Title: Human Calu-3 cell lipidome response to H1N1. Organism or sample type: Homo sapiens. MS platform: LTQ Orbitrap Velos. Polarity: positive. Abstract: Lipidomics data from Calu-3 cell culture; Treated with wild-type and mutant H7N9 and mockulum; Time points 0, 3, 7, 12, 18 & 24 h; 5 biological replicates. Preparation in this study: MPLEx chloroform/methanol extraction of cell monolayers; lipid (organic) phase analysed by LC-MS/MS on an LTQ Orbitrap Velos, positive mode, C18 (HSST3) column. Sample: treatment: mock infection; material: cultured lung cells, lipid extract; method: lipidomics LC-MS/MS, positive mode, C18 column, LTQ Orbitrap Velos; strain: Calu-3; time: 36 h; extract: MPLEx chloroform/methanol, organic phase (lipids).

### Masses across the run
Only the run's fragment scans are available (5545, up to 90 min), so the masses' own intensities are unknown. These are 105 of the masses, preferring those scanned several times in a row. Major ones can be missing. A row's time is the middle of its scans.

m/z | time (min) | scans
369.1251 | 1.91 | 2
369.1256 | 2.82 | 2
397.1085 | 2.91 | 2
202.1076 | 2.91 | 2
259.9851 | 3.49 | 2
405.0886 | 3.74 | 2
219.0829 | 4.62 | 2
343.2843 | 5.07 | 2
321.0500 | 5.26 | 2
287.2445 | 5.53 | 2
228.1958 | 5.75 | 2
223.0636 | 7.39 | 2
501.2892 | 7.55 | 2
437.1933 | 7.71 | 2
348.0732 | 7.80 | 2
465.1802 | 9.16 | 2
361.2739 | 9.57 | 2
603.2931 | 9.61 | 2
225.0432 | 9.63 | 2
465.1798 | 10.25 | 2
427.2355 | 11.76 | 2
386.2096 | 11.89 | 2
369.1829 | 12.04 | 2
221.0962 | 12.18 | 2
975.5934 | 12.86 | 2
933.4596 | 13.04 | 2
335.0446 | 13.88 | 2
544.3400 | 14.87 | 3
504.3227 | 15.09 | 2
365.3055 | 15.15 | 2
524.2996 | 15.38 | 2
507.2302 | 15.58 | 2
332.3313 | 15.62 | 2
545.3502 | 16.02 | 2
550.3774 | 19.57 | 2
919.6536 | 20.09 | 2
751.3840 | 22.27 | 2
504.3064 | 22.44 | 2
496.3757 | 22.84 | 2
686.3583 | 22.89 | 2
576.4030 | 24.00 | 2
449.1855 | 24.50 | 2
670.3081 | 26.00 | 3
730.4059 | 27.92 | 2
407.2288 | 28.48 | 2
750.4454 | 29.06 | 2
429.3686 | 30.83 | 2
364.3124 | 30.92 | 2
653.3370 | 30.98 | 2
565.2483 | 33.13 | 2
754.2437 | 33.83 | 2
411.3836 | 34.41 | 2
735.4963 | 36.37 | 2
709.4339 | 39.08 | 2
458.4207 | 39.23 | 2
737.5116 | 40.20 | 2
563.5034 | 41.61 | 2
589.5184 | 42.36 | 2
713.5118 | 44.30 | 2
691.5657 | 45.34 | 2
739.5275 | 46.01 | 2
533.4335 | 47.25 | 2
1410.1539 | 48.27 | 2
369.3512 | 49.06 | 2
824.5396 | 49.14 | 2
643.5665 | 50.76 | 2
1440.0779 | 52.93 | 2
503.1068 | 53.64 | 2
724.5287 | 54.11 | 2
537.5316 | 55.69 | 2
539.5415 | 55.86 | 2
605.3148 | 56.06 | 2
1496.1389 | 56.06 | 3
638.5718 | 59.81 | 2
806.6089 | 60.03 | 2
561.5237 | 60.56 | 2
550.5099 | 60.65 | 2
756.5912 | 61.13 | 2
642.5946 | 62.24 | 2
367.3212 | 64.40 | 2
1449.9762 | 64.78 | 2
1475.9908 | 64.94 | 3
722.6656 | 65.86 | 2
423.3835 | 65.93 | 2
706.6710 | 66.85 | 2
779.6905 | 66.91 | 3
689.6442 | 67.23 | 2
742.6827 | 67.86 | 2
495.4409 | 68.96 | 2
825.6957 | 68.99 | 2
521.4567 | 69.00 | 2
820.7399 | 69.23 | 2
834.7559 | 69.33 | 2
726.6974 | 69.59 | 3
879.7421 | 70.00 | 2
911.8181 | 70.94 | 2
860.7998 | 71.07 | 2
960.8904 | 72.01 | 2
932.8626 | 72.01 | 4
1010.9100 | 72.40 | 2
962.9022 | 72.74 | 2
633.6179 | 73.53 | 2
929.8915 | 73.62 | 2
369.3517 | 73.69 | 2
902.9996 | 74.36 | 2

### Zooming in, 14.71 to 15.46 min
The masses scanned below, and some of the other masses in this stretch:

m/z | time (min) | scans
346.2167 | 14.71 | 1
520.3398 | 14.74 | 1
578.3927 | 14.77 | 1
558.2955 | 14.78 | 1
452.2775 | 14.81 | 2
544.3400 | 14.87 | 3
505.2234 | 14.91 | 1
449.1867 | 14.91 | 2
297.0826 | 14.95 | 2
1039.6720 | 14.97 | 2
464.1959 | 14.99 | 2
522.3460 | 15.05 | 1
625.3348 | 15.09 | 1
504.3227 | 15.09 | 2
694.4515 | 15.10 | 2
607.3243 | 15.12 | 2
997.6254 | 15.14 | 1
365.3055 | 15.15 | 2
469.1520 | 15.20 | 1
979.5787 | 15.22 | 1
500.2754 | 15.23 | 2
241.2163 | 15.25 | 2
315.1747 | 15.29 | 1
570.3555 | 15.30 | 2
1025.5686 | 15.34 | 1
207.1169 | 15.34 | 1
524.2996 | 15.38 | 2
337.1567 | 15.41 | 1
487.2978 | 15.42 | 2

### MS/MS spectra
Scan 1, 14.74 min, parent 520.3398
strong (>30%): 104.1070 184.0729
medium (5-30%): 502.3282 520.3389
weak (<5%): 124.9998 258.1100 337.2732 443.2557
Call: Lipid: LPC 18:2 (C26H50NO7P, [M+H]+).
Peaks:
- 104.1070: C5H14NO+
- 184.0729: C5H15NO4P+
- 502.3282: C26H49NO6P+ (loss of H2O)
- 520.3389: precursor

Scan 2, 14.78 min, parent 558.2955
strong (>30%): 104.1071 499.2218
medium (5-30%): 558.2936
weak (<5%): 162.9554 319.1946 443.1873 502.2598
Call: Comes out with scan 1, and the two masses fit one molecule, C26H50NO7P, as [M+H]+ there and [M+K]+ here. Probably LPC 18:2, C26H50NO7P, as [M+K]+. This ion alone may not settle the call. (p = 0.80).
Peaks:
- 104.1071: C5H14NO+
- 499.2218: C23H41KO7P+ (loss of C3H9N)
- 558.2936: precursor

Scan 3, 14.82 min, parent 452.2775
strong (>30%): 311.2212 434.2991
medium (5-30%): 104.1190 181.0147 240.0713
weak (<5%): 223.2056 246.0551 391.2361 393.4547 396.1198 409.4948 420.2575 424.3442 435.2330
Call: Ion formula C21H43NO7P+; adduct and structure open. A better scan would help confirm this. Much of the strong signal is not assigned to this ion.

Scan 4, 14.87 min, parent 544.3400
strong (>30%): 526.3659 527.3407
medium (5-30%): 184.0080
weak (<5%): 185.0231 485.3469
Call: Ion formula C28H51NO7P+; adduct and structure open. A better scan would help confirm this.

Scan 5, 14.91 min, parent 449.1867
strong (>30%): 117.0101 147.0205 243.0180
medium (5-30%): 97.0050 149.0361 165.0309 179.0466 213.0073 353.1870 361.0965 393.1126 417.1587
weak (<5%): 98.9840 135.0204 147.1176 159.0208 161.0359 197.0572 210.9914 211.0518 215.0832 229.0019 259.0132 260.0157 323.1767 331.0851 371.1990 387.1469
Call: Best ion formula, uncertain: C20H35O7P2+. (p = 0.58).
Peaks:
- 97.0050: CH6O3P+
- 147.0205: C5H8O3P+
- 149.0361: C5H10O3P+
- 165.0309: C5H10O4P+
- 179.0466: C6H12O4P+
- 210.9914: C5H9O5P2+
- 213.0073: C5H11O5P2+
- 215.0832: C10H16O3P+
- 243.0180: C6H13O6P2+
- 259.0132: C6H13O7P2+
- 323.1767: C18H28O3P+
- 353.1870: C19H30O4P+ (loss of CH5O3P)
- 361.0965: C15H23O6P2+ (loss of C5H12O)
- 387.1469: C18H29O5P2+ (loss of C2H6O2)
- 417.1587: C19H31O6P2+ (loss of CH4O)

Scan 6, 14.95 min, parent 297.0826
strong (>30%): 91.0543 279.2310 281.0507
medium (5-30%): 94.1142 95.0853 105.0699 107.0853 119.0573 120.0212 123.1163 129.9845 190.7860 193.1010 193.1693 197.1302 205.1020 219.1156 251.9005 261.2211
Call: Low-mass fragments fit 107.0853 C8H11+, 95.0853 C7H11+, 91.0543 C7H7+. Commonly read as 91.0543 (benzyl or tropylium), though other structures fit. No confident formula. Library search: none.

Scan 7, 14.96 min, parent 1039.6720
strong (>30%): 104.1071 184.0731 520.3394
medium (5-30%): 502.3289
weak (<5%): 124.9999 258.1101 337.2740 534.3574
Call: Best ion formula, uncertain: C52H101N2O14P2+. (p = 0.84). Likely class: Glycerophospholipids.
Peaks:
- 104.1071: C5H14NO+
- 184.0731: C5H15NO4P+
- 502.3289: C26H49NO6P+

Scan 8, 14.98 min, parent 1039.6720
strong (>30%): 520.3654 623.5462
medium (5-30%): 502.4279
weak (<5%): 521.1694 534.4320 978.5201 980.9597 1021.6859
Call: Best ion formula, uncertain: C52H101N2O14P2+. A better scan would help confirm this. Much of the strong signal is not assigned to this ion.

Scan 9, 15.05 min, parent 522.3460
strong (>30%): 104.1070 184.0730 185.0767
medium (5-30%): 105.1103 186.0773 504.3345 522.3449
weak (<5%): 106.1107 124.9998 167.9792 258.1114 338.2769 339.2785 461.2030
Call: Best ion formula, uncertain: C26H51NO7P+. The selected precursor is its M+2 isotope peak. (p = 0.59)

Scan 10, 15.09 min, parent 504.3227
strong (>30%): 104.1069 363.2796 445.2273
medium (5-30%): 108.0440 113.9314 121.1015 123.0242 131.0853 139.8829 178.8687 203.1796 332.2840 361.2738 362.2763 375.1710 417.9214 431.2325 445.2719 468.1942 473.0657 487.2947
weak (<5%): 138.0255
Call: Best ion formula, uncertain: C29H47NO4P+. (p = 0.67).
Peaks:
- 121.1015: C9H13+
- 131.0853: C10H11+
- 203.1796: C15H23+
- 375.1710: C21H28O4P+

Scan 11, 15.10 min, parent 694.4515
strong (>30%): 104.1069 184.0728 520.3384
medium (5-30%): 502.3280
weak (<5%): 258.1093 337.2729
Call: Low-mass fragments fit 104.1069 C5H14NO+. Commonly read as 104.1069 (choline), though other structures fit. Tentative formulas, best first: C38H64NO10+ 0.26. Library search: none.

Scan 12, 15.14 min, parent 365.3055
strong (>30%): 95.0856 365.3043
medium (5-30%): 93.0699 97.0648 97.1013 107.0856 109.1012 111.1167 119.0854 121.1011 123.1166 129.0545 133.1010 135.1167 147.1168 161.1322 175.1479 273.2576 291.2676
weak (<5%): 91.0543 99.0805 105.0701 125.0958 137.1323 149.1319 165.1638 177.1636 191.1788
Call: A weak lead: MG 20:2, C23H42O4, [M+H-H2O]+. (p = 0.50).
Peaks:
- 91.0543: C7H7+
- 93.0699: C7H9+
- 95.0856: C7H11+
- 97.0648: C6H9O+
- 97.1013: C7H13+
- 99.0805: C6H11O+
- 105.0701: C8H9+
- 107.0856: C8H11+
- 109.1012: C8H13+
- 111.1167: C8H15+
- 119.0854: C9H11+
- 121.1011: C9H13+
- 123.1166: C9H15+
- 125.0958: C8H13O+
- 129.0545: C6H9O3+
- 133.1010: C10H13+
- 135.1167: C10H15+
- 137.1323: C10H17+
- 147.1168: C11H15+
- 149.1319: C11H17+
- 161.1322: C12H17+
- 165.1638: C12H21+
- 175.1479: C13H19+
- 177.1636: C13H21+
- 191.1788: C14H23+
- 273.2576: C20H33+ (loss of C3H8O3)
- 291.2676: C20H35O+ (loss of C3H6O2)
- 365.3043: precursor

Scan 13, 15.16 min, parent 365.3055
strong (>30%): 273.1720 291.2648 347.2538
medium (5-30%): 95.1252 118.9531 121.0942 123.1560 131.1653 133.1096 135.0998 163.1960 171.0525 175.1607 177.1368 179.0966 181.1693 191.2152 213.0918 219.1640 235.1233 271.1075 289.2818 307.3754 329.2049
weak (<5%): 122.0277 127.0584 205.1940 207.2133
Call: Ion formula C23H41O3+; adduct and structure open. A better scan would help confirm this. Much of the strong signal is not assigned to this ion.

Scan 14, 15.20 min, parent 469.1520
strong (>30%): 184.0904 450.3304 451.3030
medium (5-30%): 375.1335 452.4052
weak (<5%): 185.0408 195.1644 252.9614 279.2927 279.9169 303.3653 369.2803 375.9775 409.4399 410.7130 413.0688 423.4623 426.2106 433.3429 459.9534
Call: Best ion formula, uncertain: C21H26N4NaO5S+. This ion alone may not settle the call.

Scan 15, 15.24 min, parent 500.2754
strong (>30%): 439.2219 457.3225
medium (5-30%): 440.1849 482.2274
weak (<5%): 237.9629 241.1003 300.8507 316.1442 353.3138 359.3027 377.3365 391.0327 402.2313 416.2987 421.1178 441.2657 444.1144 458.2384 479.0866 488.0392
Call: [M+Na]+ of LPE 18:2, C23H44NO7P. A better scan would help confirm this. (p = 0.92).
Peaks:
- 439.2219: C21H37NaO6P+ (loss of C2H7NO)

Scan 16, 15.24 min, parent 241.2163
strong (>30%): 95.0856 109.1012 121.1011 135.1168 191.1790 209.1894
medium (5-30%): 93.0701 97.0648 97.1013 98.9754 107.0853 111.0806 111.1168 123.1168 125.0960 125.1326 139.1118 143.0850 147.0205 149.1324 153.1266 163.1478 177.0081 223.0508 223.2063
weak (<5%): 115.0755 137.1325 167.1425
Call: Likely formula C15H28O2 ([M+H]+, ion C15H29O2+). (p = 0.95).
Peaks:
- 93.0701: C7H9+
- 95.0856: C7H11+
- 97.0648: C6H9O+
- 97.1013: C7H13+
- 107.0853: C8H11+
- 109.1012: C8H13+
- 111.0806: C7H11O+
- 111.1168: C8H15+
- 115.0755: C6H11O2+
- 121.1011: C9H13+
- 123.1168: C9H15+
- 125.0960: C8H13O+
- 125.1326: C9H17+
- 137.1325: C10H17+
- 139.1118: C9H15O+
- 153.1266: C10H17O+ (loss of C5H12O)
- 163.1478: C12H19+
- 191.1790: C14H23+
- 209.1894: C14H25O+ (loss of CH4O)
- 223.2063: C15H27O+ (loss of H2O)

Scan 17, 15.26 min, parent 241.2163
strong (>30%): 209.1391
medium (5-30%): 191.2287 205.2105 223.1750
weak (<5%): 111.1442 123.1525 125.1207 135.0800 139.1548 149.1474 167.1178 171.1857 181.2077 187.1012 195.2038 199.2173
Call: Ion formula C15H29O2+; adduct and structure open. A better scan would help confirm this. Much of the strong signal is not assigned to this ion.

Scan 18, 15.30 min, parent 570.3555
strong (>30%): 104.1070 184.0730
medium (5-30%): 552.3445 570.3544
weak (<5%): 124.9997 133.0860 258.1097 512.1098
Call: Fragments are those of a lysophosphatidylcholine. Mass fits LPC 22:5, C30H52NO7P, as [M+H]+. The chain is known only by its carbons and double bonds.
Peaks:
- 104.1070: C5H14NO+
- 184.0730: C5H15NO4P+
- 552.3445: C30H51NO6P+ (loss of H2O)
- 570.3544: precursor

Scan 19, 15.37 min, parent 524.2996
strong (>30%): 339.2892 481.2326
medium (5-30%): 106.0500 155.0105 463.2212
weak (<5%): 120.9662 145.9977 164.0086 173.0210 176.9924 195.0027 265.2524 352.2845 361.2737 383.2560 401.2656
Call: Ion formula C24H47NO9P+; adduct and structure open. Much of the strong signal is not assigned to this ion.

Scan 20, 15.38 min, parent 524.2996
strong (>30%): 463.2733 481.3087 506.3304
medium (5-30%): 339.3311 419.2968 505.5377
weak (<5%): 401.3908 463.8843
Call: Ion formula C24H47NO9P+; adduct and structure open. A better scan would help confirm this. Much of the strong signal is not assigned to this ion.

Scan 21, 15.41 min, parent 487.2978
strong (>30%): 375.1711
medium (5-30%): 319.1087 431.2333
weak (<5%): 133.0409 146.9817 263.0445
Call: Likely formula C29H43O4P ([M+H]+, ion C29H44O4P+). (p = 0.93).
Ranked candidates for C29H43O4P [M+H]+:
- CC(C)(C)c1cc2c(c(C(C)(C)C)c1)OP(=O)(O)Oc1c(cc(C(C)(C)C)cc1C(C)(C)C)C2: 0.48
- CC(C)(C)c1ccc2c(C(C)(C)C)c1Cc1c(C(C)(C)C)ccc(c1C(C)(C)C)OP(=O)(O)O2: 0.04
- COP1(=O)Oc2c(cc(C(C)(C)C)cc2C(C)(C)C)-c2cc(C(C)(C)C)cc(C(C)(C)C)c2O1: 0.04
- CC(C)(C)c1cc2c(c(C(C)(C)C)c1)Cc1c(cc(C(C)(C)C)cc1C(C)(C)C)OP(=O)(O)O2: 0.04
- not listed: 0.40
Peaks:
- 319.1087: C17H20O4P+
- 375.1711: C21H28O4P+
- 431.2333: C25H36O4P+ (loss of C4H8)

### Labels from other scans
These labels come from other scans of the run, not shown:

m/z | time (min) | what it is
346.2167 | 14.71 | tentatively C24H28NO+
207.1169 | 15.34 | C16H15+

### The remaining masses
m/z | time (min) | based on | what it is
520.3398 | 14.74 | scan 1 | LPC 18:2, C26H50NO7P [M+H]+
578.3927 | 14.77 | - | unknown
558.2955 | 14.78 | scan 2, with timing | probably [M+K]+ of the molecule that gives 520.3398 (LPC 18:2)
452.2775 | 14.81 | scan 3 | probably C21H43NO7P+ (the spectrum may be mixed)
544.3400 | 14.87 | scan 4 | probably C28H51NO7P+
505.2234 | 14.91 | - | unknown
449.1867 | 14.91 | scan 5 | tentatively C20H35O7P2+
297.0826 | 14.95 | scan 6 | unknown
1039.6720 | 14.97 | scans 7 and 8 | tentatively C52H101N2O14P2+
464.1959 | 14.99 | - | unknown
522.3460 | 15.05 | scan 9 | perhaps an isotope peak of C26H51NO7P+
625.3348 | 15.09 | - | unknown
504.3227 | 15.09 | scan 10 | tentatively C29H47NO4P+
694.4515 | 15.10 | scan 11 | unknown
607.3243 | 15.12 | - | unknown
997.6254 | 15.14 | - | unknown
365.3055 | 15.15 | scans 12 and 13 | tentatively MG 20:2, C23H42O4 [M+H-H2O]+
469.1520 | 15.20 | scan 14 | tentatively C21H26N4NaO5S+
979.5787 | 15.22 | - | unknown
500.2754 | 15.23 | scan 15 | likely LPE 18:2, C23H44NO7P [M+Na]+
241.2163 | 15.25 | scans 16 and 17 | probably C15H28O2 [M+H]+
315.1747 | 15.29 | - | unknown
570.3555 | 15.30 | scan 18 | LPC 22:5, C30H52NO7P [M+H]+
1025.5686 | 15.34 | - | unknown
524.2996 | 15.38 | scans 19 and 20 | probably C24H47NO9P+ (the spectrum may be mixed)
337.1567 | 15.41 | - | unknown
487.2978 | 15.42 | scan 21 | probably C29H43O4P [M+H]+

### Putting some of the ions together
- At 14.74 min, 2 masses probably come from one molecule, LPC 18:2 (C26H50NO7P): 520.3398 [M+H]+ and 558.2955 [M+K]+.